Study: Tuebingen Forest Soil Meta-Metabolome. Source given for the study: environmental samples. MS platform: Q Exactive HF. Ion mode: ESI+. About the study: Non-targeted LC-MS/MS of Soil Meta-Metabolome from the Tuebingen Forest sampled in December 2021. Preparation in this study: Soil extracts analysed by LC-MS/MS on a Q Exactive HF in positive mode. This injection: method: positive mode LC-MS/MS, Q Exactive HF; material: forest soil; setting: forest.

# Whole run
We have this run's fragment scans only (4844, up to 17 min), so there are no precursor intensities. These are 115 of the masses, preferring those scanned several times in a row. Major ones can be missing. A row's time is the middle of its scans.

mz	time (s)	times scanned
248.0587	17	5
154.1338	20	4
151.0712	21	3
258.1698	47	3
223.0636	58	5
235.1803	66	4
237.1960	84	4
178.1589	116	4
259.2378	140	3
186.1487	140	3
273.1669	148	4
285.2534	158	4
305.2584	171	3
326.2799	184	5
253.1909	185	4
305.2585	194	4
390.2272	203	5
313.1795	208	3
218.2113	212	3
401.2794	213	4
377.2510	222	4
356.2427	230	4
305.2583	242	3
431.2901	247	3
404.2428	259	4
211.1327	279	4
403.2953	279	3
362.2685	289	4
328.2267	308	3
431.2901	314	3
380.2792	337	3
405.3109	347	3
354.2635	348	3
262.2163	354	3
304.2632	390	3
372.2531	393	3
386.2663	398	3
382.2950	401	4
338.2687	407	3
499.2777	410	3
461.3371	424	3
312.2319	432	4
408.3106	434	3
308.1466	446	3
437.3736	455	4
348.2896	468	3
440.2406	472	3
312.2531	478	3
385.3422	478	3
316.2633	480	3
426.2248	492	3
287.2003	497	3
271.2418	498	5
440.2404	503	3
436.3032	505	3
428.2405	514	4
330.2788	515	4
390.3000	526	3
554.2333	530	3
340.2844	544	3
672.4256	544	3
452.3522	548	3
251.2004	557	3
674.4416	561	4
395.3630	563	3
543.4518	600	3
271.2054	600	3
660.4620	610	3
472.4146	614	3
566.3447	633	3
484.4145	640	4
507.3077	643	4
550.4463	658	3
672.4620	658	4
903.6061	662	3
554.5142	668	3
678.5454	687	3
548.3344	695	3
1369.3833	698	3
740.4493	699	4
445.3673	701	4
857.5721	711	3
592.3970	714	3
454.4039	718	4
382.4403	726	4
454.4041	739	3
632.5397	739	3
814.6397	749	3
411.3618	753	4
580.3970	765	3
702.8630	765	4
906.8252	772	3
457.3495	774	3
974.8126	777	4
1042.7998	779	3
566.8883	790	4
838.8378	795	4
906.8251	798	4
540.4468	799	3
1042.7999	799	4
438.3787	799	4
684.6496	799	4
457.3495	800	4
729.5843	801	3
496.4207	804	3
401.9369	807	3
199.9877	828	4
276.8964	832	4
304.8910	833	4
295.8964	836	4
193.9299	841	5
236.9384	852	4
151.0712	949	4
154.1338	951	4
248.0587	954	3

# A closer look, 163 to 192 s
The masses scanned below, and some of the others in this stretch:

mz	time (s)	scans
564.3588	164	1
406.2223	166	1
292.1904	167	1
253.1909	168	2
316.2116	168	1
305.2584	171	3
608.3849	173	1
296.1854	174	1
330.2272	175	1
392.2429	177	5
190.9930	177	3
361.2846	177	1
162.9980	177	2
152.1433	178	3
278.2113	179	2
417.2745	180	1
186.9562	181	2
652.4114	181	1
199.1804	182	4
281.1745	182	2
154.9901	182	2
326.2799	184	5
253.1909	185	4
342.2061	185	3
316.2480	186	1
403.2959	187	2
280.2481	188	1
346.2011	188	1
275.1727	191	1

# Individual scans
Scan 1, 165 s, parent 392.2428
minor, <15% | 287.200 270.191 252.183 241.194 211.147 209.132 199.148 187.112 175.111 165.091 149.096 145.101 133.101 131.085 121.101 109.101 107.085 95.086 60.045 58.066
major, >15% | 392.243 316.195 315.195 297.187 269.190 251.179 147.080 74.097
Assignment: Ion formula C22H34NO5+; adduct and structure open.
Annotated peaks: 392.243: precursor; 315.195: C20H27O3+ (loss of C2H7NO2); 287.200: C19H27O2+; 269.190: C19H25O+; 251.179: C19H23+; 241.194: C18H25+; 211.147: C16H19+; 209.132: C16H17+; 199.148: C15H19+; 187.112: C13H15O+; 175.111: C12H15O+; 165.091: C10H13O2+; 149.096: C10H13O+; 147.080: C10H11O+; 109.101: C8H13+; 107.085: C8H11+; 95.086: C7H11+

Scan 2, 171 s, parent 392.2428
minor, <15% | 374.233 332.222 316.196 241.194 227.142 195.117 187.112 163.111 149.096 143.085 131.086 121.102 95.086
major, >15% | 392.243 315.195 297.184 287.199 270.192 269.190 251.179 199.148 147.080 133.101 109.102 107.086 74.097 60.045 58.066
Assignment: Ion formula C22H34NO5+; adduct and structure open.
Annotated peaks: 392.243: precursor; 374.233: C22H32NO4+ (loss of H2O); 332.222: C20H30NO3+ (loss of C2H4O2); 315.195: C20H27O3+ (loss of C2H7NO2); 269.190: C19H25O+; 251.179: C19H23+; 241.194: C18H25+; 227.142: C16H19O+; 199.148: C15H19+; 195.117: C15H15+; 187.112: C13H15O+; 163.111: C11H15O+; 149.096: C10H13O+; 147.080: C10H11O+; 143.085: C11H11+; 109.102: C8H13+; 107.086: C8H11+; 95.086: C7H11+

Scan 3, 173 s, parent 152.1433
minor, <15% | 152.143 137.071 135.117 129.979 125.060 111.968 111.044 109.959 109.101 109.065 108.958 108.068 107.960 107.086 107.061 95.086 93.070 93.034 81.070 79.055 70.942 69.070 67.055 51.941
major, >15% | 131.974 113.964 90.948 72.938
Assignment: Ion formula probably C10H18N+. Some main peaks are unassigned, so the spectrum may be mixed.

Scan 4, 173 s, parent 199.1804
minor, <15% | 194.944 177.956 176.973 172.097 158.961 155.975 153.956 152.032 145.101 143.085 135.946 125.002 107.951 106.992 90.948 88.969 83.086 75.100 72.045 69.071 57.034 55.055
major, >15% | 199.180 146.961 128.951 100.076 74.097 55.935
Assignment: C11H23N2O+; most likely C11H22N2O as [M+H]+. No structure assigned.
Possible structures for C11H22N2O [M+H]+ (probability): 3-cyclohexyl-1,1-diethylurea, CCN(CC)C(=O)NC1CCCCC1 45%; something else 55%
Annotated peaks: 199.180: precursor; 100.076: C5H10NO+ (loss of C6H13N); 83.086: C6H11+; 74.097: C4H12N+; 72.045: C3H6NO+; 57.034: C3H5O+

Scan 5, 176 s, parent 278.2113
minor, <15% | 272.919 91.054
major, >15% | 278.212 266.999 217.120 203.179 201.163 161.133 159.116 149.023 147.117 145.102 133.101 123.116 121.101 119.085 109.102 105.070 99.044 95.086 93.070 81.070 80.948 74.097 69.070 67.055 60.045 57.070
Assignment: Ion formula C17H28NO2+; adduct and structure open.
Annotated peaks: 278.212: precursor; 203.179: C15H23+ (loss of C2H5NO2); 201.163: C15H21+ (loss of C2H7NO2); 161.133: C12H17+; 119.085: C9H11+; 109.102: C8H13+; 105.070: C8H9+; 99.044: C5H7O2+; 95.086: C7H11+; 93.070: C7H9+; 91.054: C7H7+; 81.070: C6H9+; 69.070: C5H9+; 67.055: C5H7+; 57.070: C4H9+

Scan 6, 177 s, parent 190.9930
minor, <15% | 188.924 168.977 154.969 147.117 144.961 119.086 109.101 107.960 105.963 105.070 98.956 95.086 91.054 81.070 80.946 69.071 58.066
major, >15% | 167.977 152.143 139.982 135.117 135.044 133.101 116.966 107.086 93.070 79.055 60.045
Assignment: Likely inorganic or metal-containing ion. A better scan would help confirm this.

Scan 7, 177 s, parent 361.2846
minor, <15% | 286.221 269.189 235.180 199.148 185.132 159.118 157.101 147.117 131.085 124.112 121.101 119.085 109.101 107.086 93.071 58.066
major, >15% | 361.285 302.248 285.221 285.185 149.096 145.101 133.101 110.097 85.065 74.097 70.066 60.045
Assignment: Small ions: 157.101 C12H13+, 149.096 C10H13O+, 124.112 C8H14N+, 119.085 C9H11+, 110.097 C7H12N+, 109.101 C8H13+, 107.086 C8H11+, 85.065 C5H9O+. Formula: undetermined. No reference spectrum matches.

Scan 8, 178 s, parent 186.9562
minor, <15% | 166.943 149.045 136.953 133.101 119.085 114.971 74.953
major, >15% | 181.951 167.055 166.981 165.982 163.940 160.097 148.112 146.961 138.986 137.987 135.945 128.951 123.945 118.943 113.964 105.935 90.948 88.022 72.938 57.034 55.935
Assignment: Likely inorganic or metal-containing ion.

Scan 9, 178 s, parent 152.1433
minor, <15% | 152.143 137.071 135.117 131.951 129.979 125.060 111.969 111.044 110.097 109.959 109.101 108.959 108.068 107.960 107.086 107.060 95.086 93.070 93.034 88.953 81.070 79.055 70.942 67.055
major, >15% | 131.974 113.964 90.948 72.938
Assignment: Ion formula probably C10H18N+. Some main peaks are unassigned, so the spectrum may be mixed.

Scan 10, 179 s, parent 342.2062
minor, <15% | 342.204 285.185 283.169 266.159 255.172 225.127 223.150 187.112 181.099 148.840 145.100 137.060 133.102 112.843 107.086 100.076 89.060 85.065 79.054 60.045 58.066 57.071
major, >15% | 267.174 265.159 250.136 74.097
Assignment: Ion formula probably C21H28NO3+.
Annotated peaks: 342.204: precursor; 285.185: C19H25O2+ (loss of C2H3NO); 283.169: C19H23O2+ (loss of C2H5NO); 267.174: C19H23O+ (loss of C2H5NO2); 265.159: C19H21O+ (loss of C2H7NO2); 250.136: C18H18O+•; 225.127: C16H17O+; 187.112: C13H15O+; 137.060: C8H9O2+; 107.086: C8H11+; 100.076: C5H10NO+; 85.065: C5H9O+; 79.054: C6H7+; 74.097: C4H12N+; 60.045: C2H6NO+; 58.066: C3H8N+; 57.071: C4H9+

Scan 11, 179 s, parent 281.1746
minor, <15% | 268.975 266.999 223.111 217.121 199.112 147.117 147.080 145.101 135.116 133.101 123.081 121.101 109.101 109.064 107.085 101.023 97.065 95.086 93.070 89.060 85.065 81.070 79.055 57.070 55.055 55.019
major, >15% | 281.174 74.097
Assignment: Ion formula probably C16H25O4+.
Possible structures for C16H24O4 [M+H]+ (probability): CC1CC2OC2CC1COC(=O)C1CC2OC2CC1C 13%; something else 87%
Annotated peaks: 281.174: precursor; 199.112: C14H15O+; 147.080: C10H11O+; 123.081: C8H11O+; 109.101: C8H13+; 109.064: C7H9O+; 107.085: C8H11+; 101.023: C4H5O3+; 97.065: C6H9O+; 95.086: C7H11+; 93.070: C7H9+; 85.065: C5H9O+; 81.070: C6H9+; 79.055: C6H7+; 57.070: C4H9+; 55.055: C4H7+; 55.019: C3H3O+

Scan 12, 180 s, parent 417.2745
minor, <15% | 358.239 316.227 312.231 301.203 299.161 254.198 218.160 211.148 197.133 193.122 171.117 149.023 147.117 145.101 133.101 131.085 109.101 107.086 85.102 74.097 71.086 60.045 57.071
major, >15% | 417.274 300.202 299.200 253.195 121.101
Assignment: Ion formula probably C24H37N2O4+. Another ion of the same compound would help confirm this.
Annotated peaks: 417.274: precursor; 358.239: C22H32NO3+ (loss of C2H5NO); 316.227: C20H30NO2+; 299.200: C20H27O2+; 253.195: C19H25+; 197.133: C15H17+; 193.122: C12H17O2+; 171.117: C13H15+; 149.023: C8H5O3+; 107.086: C8H11+; 85.102: C6H13+; 74.097: C4H12N+; 71.086: C5H11+; 60.045: C2H6NO+; 57.071: C4H9+

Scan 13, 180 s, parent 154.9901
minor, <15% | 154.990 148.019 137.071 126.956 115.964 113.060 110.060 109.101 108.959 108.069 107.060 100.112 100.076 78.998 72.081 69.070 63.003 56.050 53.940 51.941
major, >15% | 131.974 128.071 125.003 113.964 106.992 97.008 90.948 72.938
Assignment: Reads as iron adduct ion (FeC4H7N2O+).

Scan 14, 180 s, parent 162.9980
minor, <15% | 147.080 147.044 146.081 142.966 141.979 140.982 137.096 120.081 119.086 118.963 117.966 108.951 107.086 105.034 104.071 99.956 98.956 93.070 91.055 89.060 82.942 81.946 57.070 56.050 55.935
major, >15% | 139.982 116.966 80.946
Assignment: Likely inorganic or metal-containing ion.

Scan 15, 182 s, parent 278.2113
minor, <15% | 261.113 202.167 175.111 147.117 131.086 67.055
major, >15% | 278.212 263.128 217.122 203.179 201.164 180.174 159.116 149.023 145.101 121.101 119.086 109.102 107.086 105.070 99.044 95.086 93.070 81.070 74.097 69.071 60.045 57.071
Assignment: Ion formula C17H28NO2+; adduct and structure open.
Annotated peaks: 278.212: precursor; 203.179: C15H23+ (loss of C2H5NO2); 201.164: C15H21+ (loss of C2H7NO2); 180.174: C12H22N+ (loss of C5H6O2); 175.111: C12H15O+; 119.086: C9H11+; 109.102: C8H13+; 107.086: C8H11+; 105.070: C8H9+; 99.044: C5H7O2+; 95.086: C7H11+; 93.070: C7H9+; 81.070: C6H9+; 74.097: C4H12N+; 69.071: C5H9+; 67.055: C5H7+; 60.045: C2H6NO+; 57.071: C4H9+

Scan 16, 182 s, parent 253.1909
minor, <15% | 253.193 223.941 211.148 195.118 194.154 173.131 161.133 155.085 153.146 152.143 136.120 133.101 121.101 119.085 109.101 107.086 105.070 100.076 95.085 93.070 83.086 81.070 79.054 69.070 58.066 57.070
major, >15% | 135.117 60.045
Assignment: Ion formula probably C14H25N2O2+.
Annotated peaks: 253.193: precursor; 194.154: C12H20NO+ (loss of C2H5NO); 161.133: C12H17+ (loss of C2H8N2O2); 152.143: C10H18N+; 107.086: C8H11+; 105.070: C8H9+; 93.070: C7H9+; 60.045: C2H6NO+; 58.066: C3H8N+

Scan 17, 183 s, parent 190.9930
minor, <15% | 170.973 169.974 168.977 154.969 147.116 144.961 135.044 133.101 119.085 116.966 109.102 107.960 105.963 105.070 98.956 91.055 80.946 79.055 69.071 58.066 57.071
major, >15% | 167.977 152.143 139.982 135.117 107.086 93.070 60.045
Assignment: Likely inorganic or metal-containing ion. A better scan would help confirm this.

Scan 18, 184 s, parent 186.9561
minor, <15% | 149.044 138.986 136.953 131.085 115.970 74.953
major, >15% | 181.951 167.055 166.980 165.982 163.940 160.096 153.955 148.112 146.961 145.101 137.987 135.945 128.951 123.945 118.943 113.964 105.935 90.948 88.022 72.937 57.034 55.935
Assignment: Likely inorganic or metal-containing ion.

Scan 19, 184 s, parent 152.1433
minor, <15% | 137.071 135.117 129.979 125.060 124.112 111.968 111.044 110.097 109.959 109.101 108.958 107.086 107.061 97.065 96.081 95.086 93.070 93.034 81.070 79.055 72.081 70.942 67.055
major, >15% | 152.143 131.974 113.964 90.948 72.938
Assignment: Ion formula probably C10H18N+. Some main peaks are unassigned, so the spectrum may be mixed.

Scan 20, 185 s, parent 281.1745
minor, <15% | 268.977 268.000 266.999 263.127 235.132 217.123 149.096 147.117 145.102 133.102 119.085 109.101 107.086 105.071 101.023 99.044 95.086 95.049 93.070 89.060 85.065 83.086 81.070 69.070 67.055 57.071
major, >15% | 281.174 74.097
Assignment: Ion formula probably C16H25O4+.
Annotated peaks: 281.174: precursor; 235.132: C14H19O3+ (loss of C2H6O); 217.123: C14H17O2+; 149.096: C10H13O+; 119.085: C9H11+; 109.101: C8H13+; 107.086: C8H11+; 105.071: C8H9+; 101.023: C4H5O3+; 99.044: C5H7O2+; 95.086: C7H11+; 95.049: C6H7O+; 93.070: C7H9+; 85.065: C5H9O+; 83.086: C6H11+; 81.070: C6H9+; 69.070: C5H9+; 67.055: C5H7+; 57.071: C4H9+

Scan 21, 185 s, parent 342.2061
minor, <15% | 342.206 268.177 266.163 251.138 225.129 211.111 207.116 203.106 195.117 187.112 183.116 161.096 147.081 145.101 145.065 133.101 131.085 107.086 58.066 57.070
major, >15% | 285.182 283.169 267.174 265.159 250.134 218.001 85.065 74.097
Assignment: Ion formula probably C21H28NO3+.
Annotated peaks: 342.206: precursor; 283.169: C19H23O2+ (loss of C2H5NO); 267.174: C19H23O+ (loss of C2H5NO2); 265.159: C19H21O+ (loss of C2H7NO2); 211.111: C15H15O+; 207.116: C16H15+; 195.117: C15H15+; 187.112: C13H15O+; 183.116: C14H15+; 161.096: C11H13O+; 147.081: C10H11O+; 145.065: C10H9O+; 107.086: C8H11+; 85.065: C5H9O+; 74.097: C4H12N+; 58.066: C3H8N+; 57.070: C4H9+

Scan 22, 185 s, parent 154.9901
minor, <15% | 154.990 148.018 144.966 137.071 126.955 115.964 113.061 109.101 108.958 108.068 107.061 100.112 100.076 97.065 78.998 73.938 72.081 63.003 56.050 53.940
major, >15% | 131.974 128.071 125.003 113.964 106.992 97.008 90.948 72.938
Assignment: Reads as iron adduct ion (FeC4H7N2O+).

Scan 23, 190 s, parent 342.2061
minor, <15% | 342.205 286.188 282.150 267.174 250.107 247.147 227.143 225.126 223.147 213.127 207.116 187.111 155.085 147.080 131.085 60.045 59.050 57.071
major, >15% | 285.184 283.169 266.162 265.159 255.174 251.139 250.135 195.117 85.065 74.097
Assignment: Ion formula probably C21H28NO3+.
Annotated peaks: 342.205: precursor; 285.184: C19H25O2+ (loss of C2H3NO); 283.169: C19H23O2+ (loss of C2H5NO); 282.150: C18H20NO2+ (loss of C3H8O); 267.174: C19H23O+ (loss of C2H5NO2); 265.159: C19H21O+ (loss of C2H7NO2); 255.174: C18H23O+ (loss of C3H5NO2); 250.135: C18H18O+•; 227.143: C16H19O+; 213.127: C15H17O+; 207.116: C16H15+; 195.117: C15H15+; 187.111: C13H15O+; 155.085: C12H11+; 147.080: C10H11O+; 85.065: C5H9O+; 74.097: C4H12N+; 60.045: C2H6NO+; 59.050: C3H7O+; 57.071: C4H9+

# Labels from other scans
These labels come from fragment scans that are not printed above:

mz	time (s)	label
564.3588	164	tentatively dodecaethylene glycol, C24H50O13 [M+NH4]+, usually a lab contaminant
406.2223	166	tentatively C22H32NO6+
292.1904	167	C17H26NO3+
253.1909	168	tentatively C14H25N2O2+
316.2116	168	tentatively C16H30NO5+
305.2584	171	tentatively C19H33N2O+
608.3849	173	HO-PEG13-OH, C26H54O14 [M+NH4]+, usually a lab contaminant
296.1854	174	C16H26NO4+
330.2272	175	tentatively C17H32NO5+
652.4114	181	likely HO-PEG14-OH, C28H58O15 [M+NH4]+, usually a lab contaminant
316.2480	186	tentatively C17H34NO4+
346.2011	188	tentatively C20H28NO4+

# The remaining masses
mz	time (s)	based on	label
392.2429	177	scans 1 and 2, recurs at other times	C22H34NO5+ (perhaps background, or a peak's tail)
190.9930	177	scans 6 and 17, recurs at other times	probably an inorganic or metal-containing ion (perhaps background, or a peak's tail)
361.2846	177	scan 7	not assigned
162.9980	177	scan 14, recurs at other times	probably an inorganic or metal-containing ion (perhaps background, or a peak's tail)
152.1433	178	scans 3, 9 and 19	tentatively C10H18N+ (the spectrum may be mixed)
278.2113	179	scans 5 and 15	C17H28NO2+
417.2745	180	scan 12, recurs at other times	tentatively C24H37N2O4+ (perhaps background, or a peak's tail)
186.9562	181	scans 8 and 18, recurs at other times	probably an inorganic or metal-containing ion (perhaps background, or a peak's tail)
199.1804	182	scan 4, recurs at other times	probably C11H22N2O [M+H]+ (perhaps background, or a peak's tail)
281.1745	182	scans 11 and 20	tentatively C16H25O4+
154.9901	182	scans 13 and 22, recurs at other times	probably an iron adduct ion (perhaps background, or a peak's tail)
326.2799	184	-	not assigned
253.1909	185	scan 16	tentatively C14H25N2O2+
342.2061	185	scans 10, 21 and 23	tentatively C21H28NO3+
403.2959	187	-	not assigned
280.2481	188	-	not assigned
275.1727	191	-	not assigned